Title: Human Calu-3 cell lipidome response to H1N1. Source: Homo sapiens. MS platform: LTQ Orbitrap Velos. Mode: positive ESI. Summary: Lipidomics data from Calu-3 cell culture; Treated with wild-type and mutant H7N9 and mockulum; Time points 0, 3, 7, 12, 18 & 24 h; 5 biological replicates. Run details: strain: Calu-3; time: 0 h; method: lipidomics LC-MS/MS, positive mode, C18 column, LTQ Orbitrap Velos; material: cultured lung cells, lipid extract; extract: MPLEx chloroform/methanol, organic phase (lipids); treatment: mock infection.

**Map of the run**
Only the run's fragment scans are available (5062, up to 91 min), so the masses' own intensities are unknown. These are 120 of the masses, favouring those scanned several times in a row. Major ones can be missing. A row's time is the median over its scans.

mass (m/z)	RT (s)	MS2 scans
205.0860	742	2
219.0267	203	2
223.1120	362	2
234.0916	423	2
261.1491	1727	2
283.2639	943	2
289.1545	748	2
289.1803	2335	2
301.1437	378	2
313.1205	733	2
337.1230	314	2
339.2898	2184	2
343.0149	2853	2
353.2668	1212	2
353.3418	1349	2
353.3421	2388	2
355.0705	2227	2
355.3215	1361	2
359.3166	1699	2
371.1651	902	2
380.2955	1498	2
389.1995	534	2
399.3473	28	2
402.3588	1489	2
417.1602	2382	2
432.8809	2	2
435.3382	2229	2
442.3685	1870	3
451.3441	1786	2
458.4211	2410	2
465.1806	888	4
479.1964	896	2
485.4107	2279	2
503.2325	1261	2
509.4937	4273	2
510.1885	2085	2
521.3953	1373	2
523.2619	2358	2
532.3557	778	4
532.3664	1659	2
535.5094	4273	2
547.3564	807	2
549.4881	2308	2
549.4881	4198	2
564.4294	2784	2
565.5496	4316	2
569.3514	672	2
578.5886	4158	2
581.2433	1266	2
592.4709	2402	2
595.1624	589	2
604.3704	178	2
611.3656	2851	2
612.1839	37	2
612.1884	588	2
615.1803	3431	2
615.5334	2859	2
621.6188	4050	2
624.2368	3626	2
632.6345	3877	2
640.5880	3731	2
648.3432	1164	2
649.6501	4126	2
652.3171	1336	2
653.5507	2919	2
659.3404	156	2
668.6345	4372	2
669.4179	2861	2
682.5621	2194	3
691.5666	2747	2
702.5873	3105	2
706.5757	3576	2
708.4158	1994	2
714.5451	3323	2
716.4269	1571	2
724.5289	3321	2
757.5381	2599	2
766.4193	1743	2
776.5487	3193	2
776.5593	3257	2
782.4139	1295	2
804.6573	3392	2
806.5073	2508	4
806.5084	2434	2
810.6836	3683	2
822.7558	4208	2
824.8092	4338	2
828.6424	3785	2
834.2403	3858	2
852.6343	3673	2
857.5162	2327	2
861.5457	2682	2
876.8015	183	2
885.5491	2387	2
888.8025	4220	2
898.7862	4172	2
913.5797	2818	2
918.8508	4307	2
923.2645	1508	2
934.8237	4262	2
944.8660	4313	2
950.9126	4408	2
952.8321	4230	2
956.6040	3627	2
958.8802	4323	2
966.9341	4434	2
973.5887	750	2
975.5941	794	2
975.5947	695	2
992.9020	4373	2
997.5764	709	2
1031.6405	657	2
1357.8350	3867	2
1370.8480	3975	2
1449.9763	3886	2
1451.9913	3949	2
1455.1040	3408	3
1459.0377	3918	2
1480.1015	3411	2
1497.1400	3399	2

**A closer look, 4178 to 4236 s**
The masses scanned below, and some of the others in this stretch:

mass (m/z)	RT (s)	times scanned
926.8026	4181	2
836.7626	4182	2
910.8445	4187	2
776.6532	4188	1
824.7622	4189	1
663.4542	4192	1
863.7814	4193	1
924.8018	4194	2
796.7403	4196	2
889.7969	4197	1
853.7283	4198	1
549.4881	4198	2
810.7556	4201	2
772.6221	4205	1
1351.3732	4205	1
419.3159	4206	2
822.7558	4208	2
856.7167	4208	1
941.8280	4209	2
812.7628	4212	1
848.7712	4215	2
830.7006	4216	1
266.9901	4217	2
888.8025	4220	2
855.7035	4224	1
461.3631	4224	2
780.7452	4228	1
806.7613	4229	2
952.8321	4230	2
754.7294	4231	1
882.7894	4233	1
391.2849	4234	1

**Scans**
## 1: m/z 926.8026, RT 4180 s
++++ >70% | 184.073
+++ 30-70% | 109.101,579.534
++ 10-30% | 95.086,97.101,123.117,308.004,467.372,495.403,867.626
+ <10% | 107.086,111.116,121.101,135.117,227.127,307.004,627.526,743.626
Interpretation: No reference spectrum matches. No confident formula. By mass alone: 135.117 C10H15+, 123.117 C9H15+, 121.101 C9H13+, 111.116 C8H15+, 109.101 C8H13+, 107.086 C8H11+, 97.101 C7H13+, 95.086 C7H11+.

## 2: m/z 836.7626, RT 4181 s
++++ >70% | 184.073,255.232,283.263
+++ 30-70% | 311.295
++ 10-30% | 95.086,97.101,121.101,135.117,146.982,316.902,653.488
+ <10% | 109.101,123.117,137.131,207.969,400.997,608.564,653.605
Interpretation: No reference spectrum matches. No confident formula. By mass alone: 135.117 C10H15+, 123.117 C9H15+, 121.101 C9H13+, 109.101 C8H13+, 97.101 C7H13+, 95.086 C7H11+.

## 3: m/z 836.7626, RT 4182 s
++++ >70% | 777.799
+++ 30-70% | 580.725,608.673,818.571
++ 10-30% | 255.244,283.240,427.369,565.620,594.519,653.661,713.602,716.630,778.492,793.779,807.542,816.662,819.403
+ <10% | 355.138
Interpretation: Tentative composition C52H100NO6+. The selected precursor is its M+2 isotope peak.

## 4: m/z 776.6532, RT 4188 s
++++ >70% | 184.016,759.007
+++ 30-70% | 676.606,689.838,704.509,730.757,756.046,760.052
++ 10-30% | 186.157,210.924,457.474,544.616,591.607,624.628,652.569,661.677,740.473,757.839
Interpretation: Tentative composition C44H91NO7P+. This scan alone may not settle the call.

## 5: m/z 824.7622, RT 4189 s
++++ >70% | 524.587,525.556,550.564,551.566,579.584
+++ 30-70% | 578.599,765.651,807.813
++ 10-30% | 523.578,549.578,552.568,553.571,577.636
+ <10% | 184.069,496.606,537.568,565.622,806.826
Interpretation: Tentative composition C51H100NO6+. The selected precursor is its M+2 isotope peak.

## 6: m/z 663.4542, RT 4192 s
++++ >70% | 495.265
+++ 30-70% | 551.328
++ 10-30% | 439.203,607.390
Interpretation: [M+H]+ of C42H63O4P, probably Tris(2,4-di-tert-butylphenyl)phosphate, CC(C)(C)c1ccc(OP(=O)(Oc2ccc(C(C)(C)C)cc2C(C)(C)C)Oc2ccc(C(C)(C)C)cc2C(C)(C)C)c(C(C)(C)C)c1. Confidence 0.80. Likely class: Organic phosphoric acids and derivatives.
Structure candidates for C42H63O4P [M+H]+, most likely first:
- Tris(2,4-di-tert-butylphenyl)phosphate, CC(C)(C)c1ccc(OP(=O)(Oc2ccc(C(C)(C)C)cc2C(C)(C)C)Oc2ccc(C(C)(C)C)cc2C(C)(C)C)c(C(C)(C)C)c1 (0.80)
- tris(3,5-ditert-butylphenyl) phosphate, CC(C)(C)c1cc(OP(=O)(Oc2cc(C(C)(C)C)cc(C(C)(C)C)c2)Oc2cc(C(C)(C)C)cc(C(C)(C)C)c2)cc(C(C)(C)C)c1 (0.04)
- something else (0.16)
Peak formulas, by exact mass:
- 439.203 C26H32O4P+
- 495.265 C30H40O4P+
- 551.328 C34H48O4P+
- 607.390 C38H56O4P+

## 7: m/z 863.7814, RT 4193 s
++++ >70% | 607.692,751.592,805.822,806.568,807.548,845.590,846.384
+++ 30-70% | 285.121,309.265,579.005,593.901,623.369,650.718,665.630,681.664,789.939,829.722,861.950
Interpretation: Tentative composition C53H103N2O6+. Another ion of the same compound would help confirm this.

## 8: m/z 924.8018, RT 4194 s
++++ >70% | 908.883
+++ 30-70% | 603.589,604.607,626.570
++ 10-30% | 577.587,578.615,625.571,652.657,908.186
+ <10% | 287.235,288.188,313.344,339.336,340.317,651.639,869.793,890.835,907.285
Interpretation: Tentative composition C59H106NO6+.

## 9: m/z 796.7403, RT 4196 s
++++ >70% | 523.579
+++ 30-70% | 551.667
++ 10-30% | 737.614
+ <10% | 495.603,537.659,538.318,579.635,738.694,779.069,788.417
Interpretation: Tentative composition C49H98NO6+.

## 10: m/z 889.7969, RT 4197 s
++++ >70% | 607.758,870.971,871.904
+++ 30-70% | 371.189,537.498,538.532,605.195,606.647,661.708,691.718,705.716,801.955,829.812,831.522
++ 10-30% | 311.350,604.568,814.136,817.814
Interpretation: Tentative composition C55H105N2O6+. Another ion of the same compound would help confirm this.

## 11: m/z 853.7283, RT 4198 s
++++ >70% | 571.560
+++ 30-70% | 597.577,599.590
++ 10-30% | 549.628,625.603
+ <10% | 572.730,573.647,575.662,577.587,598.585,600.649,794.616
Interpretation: Tentative composition C53H98NaO6+. This scan alone may not settle the call.

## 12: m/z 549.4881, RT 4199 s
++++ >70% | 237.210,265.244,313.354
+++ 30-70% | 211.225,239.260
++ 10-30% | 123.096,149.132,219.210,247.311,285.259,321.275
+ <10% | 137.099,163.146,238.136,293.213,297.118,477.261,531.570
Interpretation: The ion is C35H65O4+. This scan alone may not settle the call.

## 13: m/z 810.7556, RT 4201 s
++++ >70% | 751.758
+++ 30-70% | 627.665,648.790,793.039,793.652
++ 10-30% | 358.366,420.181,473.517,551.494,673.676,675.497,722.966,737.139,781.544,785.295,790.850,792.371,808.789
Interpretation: The ion is C50H100NO6+.

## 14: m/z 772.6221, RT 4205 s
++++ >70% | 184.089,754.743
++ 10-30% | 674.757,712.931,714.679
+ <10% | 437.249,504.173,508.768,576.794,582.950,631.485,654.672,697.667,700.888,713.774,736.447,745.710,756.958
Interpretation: Tentatively the lipid PC 36:0 (C44H88NO8P, [M+H-H2O]+).

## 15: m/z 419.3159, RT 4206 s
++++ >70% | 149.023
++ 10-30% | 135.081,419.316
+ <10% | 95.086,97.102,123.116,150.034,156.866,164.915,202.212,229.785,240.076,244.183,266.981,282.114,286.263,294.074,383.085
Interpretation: C26H43O4+; most likely C26H42O4 as [M+H]+. No structure assigned. Confidence 0.83. Likely class: Benzene and substituted derivatives.
Peak formulas, by exact mass:
- 95.086 C7H11+
- 123.116 C9H15+
- 135.081 C9H11O+
- 149.023 C8H5O3+
- 419.316 precursor

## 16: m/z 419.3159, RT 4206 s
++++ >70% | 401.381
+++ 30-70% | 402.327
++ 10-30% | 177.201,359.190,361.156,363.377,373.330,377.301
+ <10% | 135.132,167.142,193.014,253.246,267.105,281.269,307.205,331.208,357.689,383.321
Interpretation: Tentative composition C26H43O4+.

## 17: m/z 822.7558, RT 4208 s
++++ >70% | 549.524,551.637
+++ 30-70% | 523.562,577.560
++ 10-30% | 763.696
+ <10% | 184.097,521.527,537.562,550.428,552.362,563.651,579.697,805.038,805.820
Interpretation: Tentative composition C51H100NO6+.

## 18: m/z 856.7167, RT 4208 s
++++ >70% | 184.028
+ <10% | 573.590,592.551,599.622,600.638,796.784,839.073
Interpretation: Tentative composition C50H99NO7P+. This scan alone may not settle the call. Confidence 0.73.
Peak formulas, by exact mass:
- 184.028 C8H9O3P+•

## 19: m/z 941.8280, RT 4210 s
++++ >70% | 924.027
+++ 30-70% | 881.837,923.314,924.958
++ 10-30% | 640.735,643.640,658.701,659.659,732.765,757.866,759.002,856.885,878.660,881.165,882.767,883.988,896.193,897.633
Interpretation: Tentative composition C59H109N2O6+. Another ion of the same compound would help confirm this.

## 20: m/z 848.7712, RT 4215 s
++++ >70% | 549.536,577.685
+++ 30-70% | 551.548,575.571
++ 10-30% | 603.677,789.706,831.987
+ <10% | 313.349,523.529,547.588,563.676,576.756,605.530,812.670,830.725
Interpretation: Tentative composition C53H102NO6+.

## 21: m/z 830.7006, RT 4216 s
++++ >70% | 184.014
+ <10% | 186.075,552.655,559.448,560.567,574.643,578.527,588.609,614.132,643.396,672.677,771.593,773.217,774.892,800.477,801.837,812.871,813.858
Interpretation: Tentative composition C48H97NO7P+. Confidence 0.59.
Peak formulas, by exact mass:
- 588.609 C40H78NO+

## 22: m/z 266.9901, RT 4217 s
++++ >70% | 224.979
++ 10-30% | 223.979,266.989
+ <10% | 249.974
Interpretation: Likely inorganic or metal-containing ion. Confidence 0.80.

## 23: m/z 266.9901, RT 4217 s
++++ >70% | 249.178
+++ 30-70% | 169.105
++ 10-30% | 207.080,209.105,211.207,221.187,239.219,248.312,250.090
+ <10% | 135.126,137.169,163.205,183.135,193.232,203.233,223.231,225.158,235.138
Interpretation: Likely inorganic or metal-containing ion. This scan alone may not settle the call. Confidence 0.78.

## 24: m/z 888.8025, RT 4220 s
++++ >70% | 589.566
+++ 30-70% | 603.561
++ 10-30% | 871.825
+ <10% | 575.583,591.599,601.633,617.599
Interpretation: Tentative composition C56H106NO6+.

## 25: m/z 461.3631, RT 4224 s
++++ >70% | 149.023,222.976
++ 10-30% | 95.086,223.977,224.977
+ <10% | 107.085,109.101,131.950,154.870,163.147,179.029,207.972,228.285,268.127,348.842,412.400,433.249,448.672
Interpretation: Tentative composition C29H49O4+. This spectrum alone may not be enough to confirm it.

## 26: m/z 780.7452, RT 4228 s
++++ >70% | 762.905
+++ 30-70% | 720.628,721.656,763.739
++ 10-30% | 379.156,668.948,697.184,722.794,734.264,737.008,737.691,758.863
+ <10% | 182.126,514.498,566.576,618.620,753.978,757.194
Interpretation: Tentative composition C49H98NO5+.

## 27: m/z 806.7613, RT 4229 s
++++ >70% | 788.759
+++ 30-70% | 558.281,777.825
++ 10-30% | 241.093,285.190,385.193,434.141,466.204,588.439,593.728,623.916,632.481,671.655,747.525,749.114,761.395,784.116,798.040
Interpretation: Tentative composition C51H100NO5+.

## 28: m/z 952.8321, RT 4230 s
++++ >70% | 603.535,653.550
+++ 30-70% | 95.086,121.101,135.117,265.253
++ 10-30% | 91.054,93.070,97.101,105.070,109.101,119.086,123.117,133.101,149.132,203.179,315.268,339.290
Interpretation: Lipid: TG 58:6 (C61H106O6, [M+NH4]+).
Peak formulas, by exact mass:
- 91.054 C7H7+
- 93.070 C7H9+
- 95.086 C7H11+
- 97.101 C7H13+
- 105.070 C8H9+
- 109.101 C8H13+
- 119.086 C9H11+
- 121.101 C9H13+
- 123.117 C9H15+
- 133.101 C10H13+
- 135.117 C10H15+
- 149.132 C11H17+
- 203.179 C15H23+
- 265.253 C18H33O+
- 315.268 C22H35O+
- 339.290 C21H39O3+
- 603.535 C39H71O4+
- 653.550 C43H73O4+

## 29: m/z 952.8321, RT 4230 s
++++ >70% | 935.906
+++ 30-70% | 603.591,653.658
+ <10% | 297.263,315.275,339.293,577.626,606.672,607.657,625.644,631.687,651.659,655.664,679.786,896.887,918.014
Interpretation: Tentative composition C61H110NO6+.

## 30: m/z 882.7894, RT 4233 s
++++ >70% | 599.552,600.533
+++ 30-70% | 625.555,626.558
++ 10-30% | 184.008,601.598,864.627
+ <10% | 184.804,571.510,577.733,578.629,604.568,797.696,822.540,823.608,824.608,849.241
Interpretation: Tentative composition C57H104NO5+. This scan alone may not settle the call.

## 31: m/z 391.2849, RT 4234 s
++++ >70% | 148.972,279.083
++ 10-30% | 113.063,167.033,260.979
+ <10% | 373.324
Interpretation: Tentative composition C24H39O4+. This scan alone may not settle the call. Some main peaks are unassigned, so the spectrum may be mixed.

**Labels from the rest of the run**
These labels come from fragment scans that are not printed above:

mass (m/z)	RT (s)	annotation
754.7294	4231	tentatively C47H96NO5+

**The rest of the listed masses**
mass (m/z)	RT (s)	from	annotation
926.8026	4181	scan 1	unknown
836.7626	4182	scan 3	perhaps an isotope peak of C52H100NO6+
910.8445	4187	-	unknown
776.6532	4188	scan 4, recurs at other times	tentatively C44H91NO7P+ (perhaps background, or a peak's tail)
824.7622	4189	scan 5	perhaps an isotope peak of C51H100NO6+
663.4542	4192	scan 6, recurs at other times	likely Tris(2,4-di-tert-butylphenyl)phosphate, C42H63O4P [M+H]+, usually a lab contaminant (perhaps background, or a peak's tail)
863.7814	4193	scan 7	tentatively C53H103N2O6+
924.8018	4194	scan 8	tentatively C59H106NO6+
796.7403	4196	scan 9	tentatively C49H98NO6+
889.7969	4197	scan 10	tentatively C55H105N2O6+
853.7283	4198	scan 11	tentatively C53H98NaO6+
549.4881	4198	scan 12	probably C35H65O4+
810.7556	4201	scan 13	probably C50H100NO6+
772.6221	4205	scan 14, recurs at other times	tentatively PC 36:0, C44H88NO8P [M+H-H2O]+ (perhaps background, or a peak's tail)
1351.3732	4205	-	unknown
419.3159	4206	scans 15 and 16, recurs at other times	probably C26H42O4 [M+H]+ (perhaps background, or a peak's tail)
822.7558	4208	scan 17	tentatively C51H100NO6+
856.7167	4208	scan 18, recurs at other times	tentatively C50H99NO7P+ (perhaps background, or a peak's tail)
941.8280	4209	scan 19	tentatively C59H109N2O6+
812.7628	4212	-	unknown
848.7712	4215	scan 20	tentatively C53H102NO6+
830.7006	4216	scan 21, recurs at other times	tentatively C48H97NO7P+ (perhaps background, or a peak's tail)
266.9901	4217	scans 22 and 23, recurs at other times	probably an inorganic or metal-containing ion (perhaps background, or a peak's tail)
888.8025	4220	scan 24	tentatively C56H106NO6+
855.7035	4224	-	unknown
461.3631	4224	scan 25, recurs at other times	tentatively C29H49O4+ (perhaps background, or a peak's tail)
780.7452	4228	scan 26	tentatively C49H98NO5+
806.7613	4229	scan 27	tentatively C51H100NO5+
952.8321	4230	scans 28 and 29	TG 58:6, C61H106O6 [M+NH4]+
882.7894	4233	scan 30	tentatively C57H104NO5+
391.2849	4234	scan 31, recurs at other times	tentatively C24H39O4+ (the spectrum may be mixed) (perhaps background, or a peak's tail)